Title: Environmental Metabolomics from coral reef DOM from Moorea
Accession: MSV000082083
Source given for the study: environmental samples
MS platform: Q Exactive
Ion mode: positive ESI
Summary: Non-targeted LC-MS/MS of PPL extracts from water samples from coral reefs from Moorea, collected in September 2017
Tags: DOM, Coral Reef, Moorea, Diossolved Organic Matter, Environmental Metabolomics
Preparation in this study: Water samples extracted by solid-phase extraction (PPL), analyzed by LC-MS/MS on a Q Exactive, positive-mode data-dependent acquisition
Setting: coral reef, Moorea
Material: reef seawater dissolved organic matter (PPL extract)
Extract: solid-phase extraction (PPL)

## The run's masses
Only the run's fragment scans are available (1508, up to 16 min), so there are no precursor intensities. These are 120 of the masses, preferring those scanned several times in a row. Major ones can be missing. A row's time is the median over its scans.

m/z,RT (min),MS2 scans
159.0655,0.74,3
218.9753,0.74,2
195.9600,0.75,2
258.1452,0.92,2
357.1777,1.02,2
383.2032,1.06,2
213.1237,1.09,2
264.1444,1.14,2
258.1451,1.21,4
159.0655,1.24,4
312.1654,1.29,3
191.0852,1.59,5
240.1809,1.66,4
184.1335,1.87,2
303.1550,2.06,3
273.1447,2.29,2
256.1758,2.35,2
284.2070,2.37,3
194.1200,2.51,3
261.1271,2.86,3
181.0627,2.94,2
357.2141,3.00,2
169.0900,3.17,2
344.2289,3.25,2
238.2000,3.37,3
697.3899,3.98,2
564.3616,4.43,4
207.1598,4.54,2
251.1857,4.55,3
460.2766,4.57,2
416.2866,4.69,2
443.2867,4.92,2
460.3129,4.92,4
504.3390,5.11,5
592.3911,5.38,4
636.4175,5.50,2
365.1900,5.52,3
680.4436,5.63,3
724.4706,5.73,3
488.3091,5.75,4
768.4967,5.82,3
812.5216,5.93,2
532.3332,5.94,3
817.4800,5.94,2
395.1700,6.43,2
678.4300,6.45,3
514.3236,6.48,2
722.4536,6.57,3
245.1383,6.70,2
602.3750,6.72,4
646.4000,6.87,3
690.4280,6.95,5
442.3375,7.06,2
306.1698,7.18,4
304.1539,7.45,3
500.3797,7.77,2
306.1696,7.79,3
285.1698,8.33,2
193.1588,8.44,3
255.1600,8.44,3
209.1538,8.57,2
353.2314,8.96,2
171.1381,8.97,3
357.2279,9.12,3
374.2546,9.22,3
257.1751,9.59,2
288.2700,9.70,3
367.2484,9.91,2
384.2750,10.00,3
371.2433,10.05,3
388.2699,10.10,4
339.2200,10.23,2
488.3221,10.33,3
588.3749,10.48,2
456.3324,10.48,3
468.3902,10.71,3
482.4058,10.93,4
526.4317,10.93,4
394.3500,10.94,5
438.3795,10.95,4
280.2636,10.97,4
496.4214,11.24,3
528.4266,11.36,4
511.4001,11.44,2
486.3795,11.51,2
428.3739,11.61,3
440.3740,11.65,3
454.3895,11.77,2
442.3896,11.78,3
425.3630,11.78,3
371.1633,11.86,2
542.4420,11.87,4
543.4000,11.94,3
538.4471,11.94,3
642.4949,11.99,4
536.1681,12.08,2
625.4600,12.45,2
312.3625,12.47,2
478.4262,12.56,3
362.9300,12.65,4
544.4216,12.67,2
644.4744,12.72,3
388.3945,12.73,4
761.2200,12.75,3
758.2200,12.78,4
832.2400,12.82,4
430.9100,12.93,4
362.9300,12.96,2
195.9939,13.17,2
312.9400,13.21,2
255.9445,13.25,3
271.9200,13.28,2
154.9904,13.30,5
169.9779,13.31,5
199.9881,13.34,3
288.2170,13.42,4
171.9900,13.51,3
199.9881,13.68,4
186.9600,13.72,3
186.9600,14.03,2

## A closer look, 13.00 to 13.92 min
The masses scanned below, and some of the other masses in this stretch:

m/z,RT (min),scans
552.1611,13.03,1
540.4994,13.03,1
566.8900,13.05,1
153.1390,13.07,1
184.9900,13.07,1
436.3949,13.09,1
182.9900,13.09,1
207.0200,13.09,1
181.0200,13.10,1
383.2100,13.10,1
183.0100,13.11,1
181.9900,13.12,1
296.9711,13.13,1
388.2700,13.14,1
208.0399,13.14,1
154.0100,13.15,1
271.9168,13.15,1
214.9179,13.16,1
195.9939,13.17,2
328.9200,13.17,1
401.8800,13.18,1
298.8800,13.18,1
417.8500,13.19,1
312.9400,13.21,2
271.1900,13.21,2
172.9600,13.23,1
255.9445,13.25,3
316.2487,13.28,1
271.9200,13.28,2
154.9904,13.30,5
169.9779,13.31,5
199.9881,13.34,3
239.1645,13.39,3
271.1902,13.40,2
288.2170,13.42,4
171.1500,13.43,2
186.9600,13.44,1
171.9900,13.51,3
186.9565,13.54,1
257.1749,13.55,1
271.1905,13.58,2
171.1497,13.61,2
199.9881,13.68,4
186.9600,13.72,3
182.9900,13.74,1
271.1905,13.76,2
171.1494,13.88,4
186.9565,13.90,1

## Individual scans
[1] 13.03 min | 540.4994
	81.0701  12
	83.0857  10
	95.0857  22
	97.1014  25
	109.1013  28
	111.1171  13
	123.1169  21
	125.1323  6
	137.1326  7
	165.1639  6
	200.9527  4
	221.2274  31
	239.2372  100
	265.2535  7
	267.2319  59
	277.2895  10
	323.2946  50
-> Ion formula C33H66NO4+; adduct and structure open.
Peaks: 81.0701 C6H9+; 83.0857 C6H11+; 95.0857 C7H11+; 97.1014 C7H13+; 109.1013 C8H13+; 111.1171 C8H15+; 123.1169 C9H15+; 125.1323 C9H17+; 137.1326 C10H17+; 165.1639 C12H21+; 221.2274 C16H29+; 239.2372 C16H31O+; 265.2535 C18H33O+; 267.2319 C17H31O2+; 277.2895 C20H37+; 323.2946 C21H39O2+

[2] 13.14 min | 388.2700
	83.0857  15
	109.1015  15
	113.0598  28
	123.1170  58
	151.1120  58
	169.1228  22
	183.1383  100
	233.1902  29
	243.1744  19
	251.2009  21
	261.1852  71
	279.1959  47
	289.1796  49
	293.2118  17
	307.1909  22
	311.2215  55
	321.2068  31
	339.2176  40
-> Ion formula C20H38NO6+; adduct and structure open.
Peaks: 83.0857 C6H11+; 109.1015 C8H13+; 113.0598 C6H9O2+; 123.1170 C9H15+; 151.1120 C10H15O+; 169.1228 C10H17O2+; 183.1383 C11H19O2+; 243.1744 C17H23O+; 251.2009 C16H27O2+; 261.1852 C17H25O2+; 279.1959 C17H27O3+; 289.1796 C18H25O3+; 293.2118 C18H29O3+; 307.1909 C18H27O4+; 311.2215 C18H31O4+; 321.2068 C19H29O4+; 339.2176 C19H31O5+

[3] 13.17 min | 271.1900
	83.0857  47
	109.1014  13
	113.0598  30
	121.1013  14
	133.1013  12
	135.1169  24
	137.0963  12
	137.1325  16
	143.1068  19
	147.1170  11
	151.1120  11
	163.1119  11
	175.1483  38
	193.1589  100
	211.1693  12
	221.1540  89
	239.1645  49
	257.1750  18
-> Ion C15H27O4+, likely [M+H]+ of C15H26O4; structure open.
Peaks: 83.0857 C6H11+; 109.1014 C8H13+; 113.0598 C6H9O2+; 121.1013 C9H13+; 133.1013 C10H13+; 135.1169 C10H15+; 137.0963 C9H13O+; 137.1325 C10H17+; 143.1068 C8H15O2+; 147.1170 C11H15+; 151.1120 C10H15O+; 175.1483 C13H19+; 193.1589 C13H21O+; 211.1693 C13H23O2+; 221.1540 C14H21O2+; 239.1645 C14H23O3+; 257.1750 C14H25O4+

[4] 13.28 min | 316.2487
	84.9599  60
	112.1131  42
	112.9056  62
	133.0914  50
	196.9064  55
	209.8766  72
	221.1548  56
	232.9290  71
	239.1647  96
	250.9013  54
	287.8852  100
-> Tentative composition C17H34NO4+.

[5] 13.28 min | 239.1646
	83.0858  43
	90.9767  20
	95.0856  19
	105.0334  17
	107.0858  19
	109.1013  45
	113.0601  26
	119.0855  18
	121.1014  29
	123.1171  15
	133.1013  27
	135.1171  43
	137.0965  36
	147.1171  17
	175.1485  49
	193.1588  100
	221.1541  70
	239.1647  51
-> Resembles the [M+H-H2O]+ spectrum of 5-(6-Methyl-6-hydroxyheptyl)furan-2(5H)-one (CC(C)(O)CCCCCC1C=CC(=O)O1, m/z 195.1380); the precursor differs by +C2H4O. Ion formula C14H23O3+. The link is tentative.
Peaks: 83.0858 C6H11+; 95.0856 C7H11+; 107.0858 C8H11+; 109.1013 C8H13+; 113.0601 C6H9O2+; 119.0855 C9H11+; 121.1014 C9H13+; 123.1171 C9H15+; 133.1013 C10H13+; 135.1171 C10H15+; 137.0965 C9H13O+; 147.1171 C11H15+; 193.1588 C13H21O+; 221.1541 C14H21O2+; 239.1647 C14H23O3+ precursor

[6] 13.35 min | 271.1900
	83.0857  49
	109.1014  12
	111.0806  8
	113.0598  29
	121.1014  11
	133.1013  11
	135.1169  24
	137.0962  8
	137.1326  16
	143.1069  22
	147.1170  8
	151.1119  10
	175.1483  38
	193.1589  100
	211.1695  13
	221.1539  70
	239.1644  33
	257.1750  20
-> Ion C15H27O4+, likely [M+H]+ of C15H26O4; structure open.
Peaks: 83.0857 C6H11+; 109.1014 C8H13+; 111.0806 C7H11O+; 113.0598 C6H9O2+; 121.1014 C9H13+; 133.1013 C10H13+; 135.1169 C10H15+; 137.0962 C9H13O+; 137.1326 C10H17+; 143.1069 C8H15O2+; 147.1170 C11H15+; 151.1119 C10H15O+; 175.1483 C13H19+; 193.1589 C13H21O+; 211.1695 C13H23O2+; 221.1539 C14H21O2+; 239.1644 C14H23O3+; 257.1750 C14H25O4+

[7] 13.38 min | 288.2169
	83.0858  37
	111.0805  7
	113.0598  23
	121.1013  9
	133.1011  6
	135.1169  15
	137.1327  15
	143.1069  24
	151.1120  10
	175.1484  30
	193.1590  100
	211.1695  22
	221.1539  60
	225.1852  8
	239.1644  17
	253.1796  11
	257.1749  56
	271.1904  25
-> Ion formula C15H30NO4+; adduct and structure open.
Peaks: 83.0858 C6H11+; 111.0805 C7H11O+; 113.0598 C6H9O2+; 121.1013 C9H13+; 133.1011 C10H13+; 135.1169 C10H15+; 137.1327 C10H17+; 143.1069 C8H15O2+; 151.1120 C10H15O+; 175.1484 C13H19+; 193.1590 C13H21O+; 211.1695 C13H23O2+; 221.1539 C14H21O2+; 225.1852 C14H25O2+; 239.1644 C14H23O3+; 253.1796 C15H25O3+; 257.1749 C14H25O4+; 271.1904 C15H27O4+

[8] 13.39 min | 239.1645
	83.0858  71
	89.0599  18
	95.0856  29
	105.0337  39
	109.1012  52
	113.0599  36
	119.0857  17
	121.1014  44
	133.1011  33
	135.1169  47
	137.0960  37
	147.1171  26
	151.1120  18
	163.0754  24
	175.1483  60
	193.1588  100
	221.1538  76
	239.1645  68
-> Ion formula C14H23O3+; adduct and structure open.
Peaks: 83.0858 C6H11+; 95.0856 C7H11+; 105.0337 C7H5O+; 109.1012 C8H13+; 113.0599 C6H9O2+; 119.0857 C9H11+; 121.1014 C9H13+; 133.1011 C10H13+; 135.1169 C10H15+; 137.0960 C9H13O+; 147.1171 C11H15+; 151.1120 C10H15O+; 175.1483 C13H19+; 193.1588 C13H21O+; 221.1538 C14H21O2+; 239.1645 C14H23O3+ precursor

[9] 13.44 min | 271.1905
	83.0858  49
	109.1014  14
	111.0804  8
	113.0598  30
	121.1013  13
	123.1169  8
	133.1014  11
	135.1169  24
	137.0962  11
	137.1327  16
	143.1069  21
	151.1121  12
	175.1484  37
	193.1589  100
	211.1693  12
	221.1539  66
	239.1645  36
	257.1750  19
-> Ion formula C15H27O4+; adduct and structure open.
Peaks: 83.0858 C6H11+; 109.1014 C8H13+; 111.0804 C7H11O+; 113.0598 C6H9O2+; 121.1013 C9H13+; 123.1169 C9H15+; 133.1014 C10H13+; 135.1169 C10H15+; 137.0962 C9H13O+; 137.1327 C10H17+; 143.1069 C8H15O2+; 151.1121 C10H15O+; 175.1484 C13H19+; 193.1589 C13H21O+; 211.1693 C13H23O2+; 221.1539 C14H21O2+; 239.1645 C14H23O3+; 257.1750 C14H25O4+

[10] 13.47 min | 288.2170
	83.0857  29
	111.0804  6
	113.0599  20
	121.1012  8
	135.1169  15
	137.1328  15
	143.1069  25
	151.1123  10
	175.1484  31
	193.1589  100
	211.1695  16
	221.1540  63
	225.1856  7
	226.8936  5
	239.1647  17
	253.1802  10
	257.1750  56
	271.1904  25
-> Ion formula C15H30NO4+; adduct and structure open.
Peaks: 83.0857 C6H11+; 111.0804 C7H11O+; 113.0599 C6H9O2+; 121.1012 C9H13+; 135.1169 C10H15+; 137.1328 C10H17+; 143.1069 C8H15O2+; 151.1123 C10H15O+; 175.1484 C13H19+; 193.1589 C13H21O+; 211.1695 C13H23O2+; 221.1540 C14H21O2+; 225.1856 C14H25O2+; 239.1647 C14H23O3+; 253.1802 C15H25O3+; 257.1750 C14H25O4+; 271.1904 C15H27O4+

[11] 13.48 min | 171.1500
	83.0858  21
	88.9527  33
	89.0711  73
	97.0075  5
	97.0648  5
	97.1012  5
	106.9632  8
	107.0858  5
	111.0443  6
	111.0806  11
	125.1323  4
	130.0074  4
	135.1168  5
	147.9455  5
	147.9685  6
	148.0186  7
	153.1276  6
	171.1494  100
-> Ion C9H19N2O+, likely [M+H]+ of C9H18N2O; structure open.
Peaks: 83.0858 C6H11+; 89.0711 C3H9N2O+; 97.0648 C6H9O+; 97.1012 C7H13+; 107.0858 C8H11+; 111.0806 C7H11O+; 171.1494 C9H19N2O+ precursor

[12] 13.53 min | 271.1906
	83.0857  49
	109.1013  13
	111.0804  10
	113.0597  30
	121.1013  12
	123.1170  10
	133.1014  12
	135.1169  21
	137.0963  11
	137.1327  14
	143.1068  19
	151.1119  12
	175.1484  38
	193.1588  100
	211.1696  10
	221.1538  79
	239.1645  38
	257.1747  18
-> Ion formula C15H27O4+; adduct and structure open.
Peaks: 83.0857 C6H11+; 109.1013 C8H13+; 111.0804 C7H11O+; 113.0597 C6H9O2+; 121.1013 C9H13+; 123.1170 C9H15+; 133.1014 C10H13+; 135.1169 C10H15+; 137.0963 C9H13O+; 137.1327 C10H17+; 143.1068 C8H15O2+; 151.1119 C10H15O+; 175.1484 C13H19+; 193.1588 C13H21O+; 211.1696 C13H23O2+; 221.1538 C14H21O2+; 239.1645 C14H23O3+; 257.1747 C14H25O4+

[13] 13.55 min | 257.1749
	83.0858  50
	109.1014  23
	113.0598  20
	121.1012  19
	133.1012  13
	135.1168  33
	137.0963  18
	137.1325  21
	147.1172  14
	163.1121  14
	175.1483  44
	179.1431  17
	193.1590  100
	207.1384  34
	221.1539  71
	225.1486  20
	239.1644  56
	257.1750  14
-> Ion formula C14H25O4+; adduct and structure open.
Peaks: 83.0858 C6H11+; 109.1014 C8H13+; 113.0598 C6H9O2+; 121.1012 C9H13+; 133.1012 C10H13+; 135.1168 C10H15+; 137.0963 C9H13O+; 137.1325 C10H17+; 147.1172 C11H15+; 163.1121 C11H15O+; 175.1483 C13H19+; 179.1431 C12H19O+; 193.1590 C13H21O+; 207.1384 C13H19O2+; 221.1539 C14H21O2+; 225.1486 C13H21O3+; 239.1644 C14H23O3+; 257.1750 C14H25O4+ precursor

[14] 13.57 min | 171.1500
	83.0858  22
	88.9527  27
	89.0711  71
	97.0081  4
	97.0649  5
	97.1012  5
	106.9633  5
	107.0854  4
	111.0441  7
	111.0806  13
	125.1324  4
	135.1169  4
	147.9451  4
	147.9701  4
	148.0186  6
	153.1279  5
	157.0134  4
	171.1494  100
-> Ion C9H19N2O+, likely [M+H]+ of C9H18N2O; structure open.
Peaks: 83.0858 C6H11+; 89.0711 C3H9N2O+; 97.0649 C6H9O+; 97.1012 C7H13+; 107.0854 C8H11+; 111.0806 C7H11O+; 171.1494 C9H19N2O+ precursor

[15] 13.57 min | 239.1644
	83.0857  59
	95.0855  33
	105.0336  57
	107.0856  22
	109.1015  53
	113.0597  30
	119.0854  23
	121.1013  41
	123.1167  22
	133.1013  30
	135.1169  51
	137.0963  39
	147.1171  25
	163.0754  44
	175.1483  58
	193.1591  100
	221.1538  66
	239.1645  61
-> Ion formula C14H23O3+; adduct and structure open.
Peaks: 83.0857 C6H11+; 95.0855 C7H11+; 105.0336 C7H5O+; 107.0856 C8H11+; 109.1015 C8H13+; 113.0597 C6H9O2+; 119.0854 C9H11+; 121.1013 C9H13+; 123.1167 C9H15+; 133.1013 C10H13+; 135.1169 C10H15+; 137.0963 C9H13O+; 147.1171 C11H15+; 175.1483 C13H19+; 193.1591 C13H21O+; 221.1538 C14H21O2+; 239.1645 C14H23O3+ precursor

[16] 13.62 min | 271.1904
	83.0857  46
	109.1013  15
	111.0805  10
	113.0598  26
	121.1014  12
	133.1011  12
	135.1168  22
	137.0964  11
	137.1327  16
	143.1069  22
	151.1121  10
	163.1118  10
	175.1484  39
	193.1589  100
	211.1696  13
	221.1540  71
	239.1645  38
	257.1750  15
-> Ion formula C15H27O4+; adduct and structure open.
Peaks: 83.0857 C6H11+; 109.1013 C8H13+; 111.0805 C7H11O+; 113.0598 C6H9O2+; 121.1014 C9H13+; 133.1011 C10H13+; 135.1168 C10H15+; 137.0964 C9H13O+; 137.1327 C10H17+; 143.1069 C8H15O2+; 151.1121 C10H15O+; 175.1484 C13H19+; 193.1589 C13H21O+; 211.1696 C13H23O2+; 221.1540 C14H21O2+; 239.1645 C14H23O3+; 257.1750 C14H25O4+

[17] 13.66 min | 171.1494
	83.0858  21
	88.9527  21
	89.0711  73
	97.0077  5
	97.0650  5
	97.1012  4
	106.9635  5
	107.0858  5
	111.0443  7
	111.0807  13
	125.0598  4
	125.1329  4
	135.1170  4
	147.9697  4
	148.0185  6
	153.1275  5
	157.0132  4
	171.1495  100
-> Ion C9H19N2O+, likely [M+H]+ of C9H18N2O; structure open.
Peaks: 83.0858 C6H11+; 89.0711 C3H9N2O+; 97.0650 C6H9O+; 97.1012 C7H13+; 107.0858 C8H11+; 111.0807 C7H11O+; 171.1495 C9H19N2O+ precursor

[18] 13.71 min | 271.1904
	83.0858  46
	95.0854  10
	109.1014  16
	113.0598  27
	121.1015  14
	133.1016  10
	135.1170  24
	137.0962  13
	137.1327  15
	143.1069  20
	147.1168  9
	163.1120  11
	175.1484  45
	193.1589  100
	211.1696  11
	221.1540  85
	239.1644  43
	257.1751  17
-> Ion C15H27O4+, likely [M+H]+ of C15H26O4; structure open.
Peaks: 83.0858 C6H11+; 95.0854 C7H11+; 109.1014 C8H13+; 113.0598 C6H9O2+; 121.1015 C9H13+; 133.1016 C10H13+; 135.1170 C10H15+; 137.0962 C9H13O+; 137.1327 C10H17+; 143.1069 C8H15O2+; 147.1168 C11H15+; 175.1484 C13H19+; 193.1589 C13H21O+; 211.1696 C13H23O2+; 221.1540 C14H21O2+; 239.1644 C14H23O3+; 257.1751 C14H25O4+

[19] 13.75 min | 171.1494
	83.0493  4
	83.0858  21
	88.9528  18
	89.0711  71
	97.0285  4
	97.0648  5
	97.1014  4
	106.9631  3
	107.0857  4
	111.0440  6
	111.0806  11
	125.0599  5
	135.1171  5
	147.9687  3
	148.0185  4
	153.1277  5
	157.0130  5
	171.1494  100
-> Ion C9H19N2O+, likely [M+H]+ of C9H18N2O; structure open.
Peaks: 83.0493 C5H7O+; 83.0858 C6H11+; 89.0711 C3H9N2O+; 97.0648 C6H9O+; 97.1014 C7H13+; 107.0857 C8H11+; 111.0806 C7H11O+; 171.1494 C9H19N2O+ precursor

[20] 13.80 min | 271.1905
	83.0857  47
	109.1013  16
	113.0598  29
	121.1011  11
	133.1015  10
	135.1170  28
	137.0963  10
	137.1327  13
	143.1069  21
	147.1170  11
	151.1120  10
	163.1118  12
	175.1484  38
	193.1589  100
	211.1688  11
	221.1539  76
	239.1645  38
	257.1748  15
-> Ion C15H27O4+, likely [M+H]+ of C15H26O4; structure open.
Peaks: 83.0857 C6H11+; 109.1013 C8H13+; 113.0598 C6H9O2+; 121.1011 C9H13+; 133.1015 C10H13+; 135.1170 C10H15+; 137.0963 C9H13O+; 137.1327 C10H17+; 143.1069 C8H15O2+; 147.1170 C11H15+; 151.1120 C10H15O+; 175.1484 C13H19+; 193.1589 C13H21O+; 211.1688 C13H23O2+; 221.1539 C14H21O2+; 239.1645 C14H23O3+; 257.1748 C14H25O4+

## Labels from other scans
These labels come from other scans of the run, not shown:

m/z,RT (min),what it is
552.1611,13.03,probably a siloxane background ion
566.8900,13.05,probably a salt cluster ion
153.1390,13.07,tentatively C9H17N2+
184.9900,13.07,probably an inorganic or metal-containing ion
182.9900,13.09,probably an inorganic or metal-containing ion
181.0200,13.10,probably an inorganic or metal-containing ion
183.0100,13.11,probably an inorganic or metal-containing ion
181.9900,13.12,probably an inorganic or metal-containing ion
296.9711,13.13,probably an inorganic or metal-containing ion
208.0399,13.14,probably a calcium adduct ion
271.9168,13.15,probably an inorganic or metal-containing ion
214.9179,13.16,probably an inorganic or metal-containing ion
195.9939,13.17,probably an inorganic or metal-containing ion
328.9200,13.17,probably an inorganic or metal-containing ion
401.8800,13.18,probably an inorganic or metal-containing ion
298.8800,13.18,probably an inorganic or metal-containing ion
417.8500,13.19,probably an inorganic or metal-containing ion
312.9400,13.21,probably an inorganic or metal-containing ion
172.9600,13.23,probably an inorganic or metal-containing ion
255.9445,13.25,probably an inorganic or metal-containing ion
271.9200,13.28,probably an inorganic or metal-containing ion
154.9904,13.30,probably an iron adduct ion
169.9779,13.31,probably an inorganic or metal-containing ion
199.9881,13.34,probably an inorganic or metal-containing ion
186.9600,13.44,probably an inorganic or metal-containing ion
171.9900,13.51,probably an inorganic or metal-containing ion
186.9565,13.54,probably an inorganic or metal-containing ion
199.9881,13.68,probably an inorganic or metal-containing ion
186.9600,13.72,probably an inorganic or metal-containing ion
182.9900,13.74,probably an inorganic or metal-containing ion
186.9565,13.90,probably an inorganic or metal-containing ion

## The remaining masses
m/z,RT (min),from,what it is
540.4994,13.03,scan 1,C33H66NO4+
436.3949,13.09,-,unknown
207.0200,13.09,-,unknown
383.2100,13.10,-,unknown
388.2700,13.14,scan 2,C20H38NO6+
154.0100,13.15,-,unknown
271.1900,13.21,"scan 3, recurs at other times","probably C15H26O4 [M+H]+ (perhaps background, or a peak's tail)"
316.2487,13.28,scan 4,tentatively C17H34NO4+
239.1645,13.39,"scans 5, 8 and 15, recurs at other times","C14H23O3+ (perhaps background, or a peak's tail)"
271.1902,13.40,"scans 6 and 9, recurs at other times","probably C15H26O4 [M+H]+ (perhaps background, or a peak's tail)"
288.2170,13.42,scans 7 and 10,C15H30NO4+
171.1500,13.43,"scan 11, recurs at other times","probably C9H18N2O [M+H]+ (perhaps background, or a peak's tail)"
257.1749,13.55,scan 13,C14H25O4+
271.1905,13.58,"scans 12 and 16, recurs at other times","C15H27O4+ (perhaps background, or a peak's tail)"
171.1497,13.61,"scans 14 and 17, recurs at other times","probably C9H18N2O [M+H]+ (perhaps background, or a peak's tail)"
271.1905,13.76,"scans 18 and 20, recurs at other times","probably C15H26O4 [M+H]+ (perhaps background, or a peak's tail)"
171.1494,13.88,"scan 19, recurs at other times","probably C9H18N2O [M+H]+ (perhaps background, or a peak's tail)"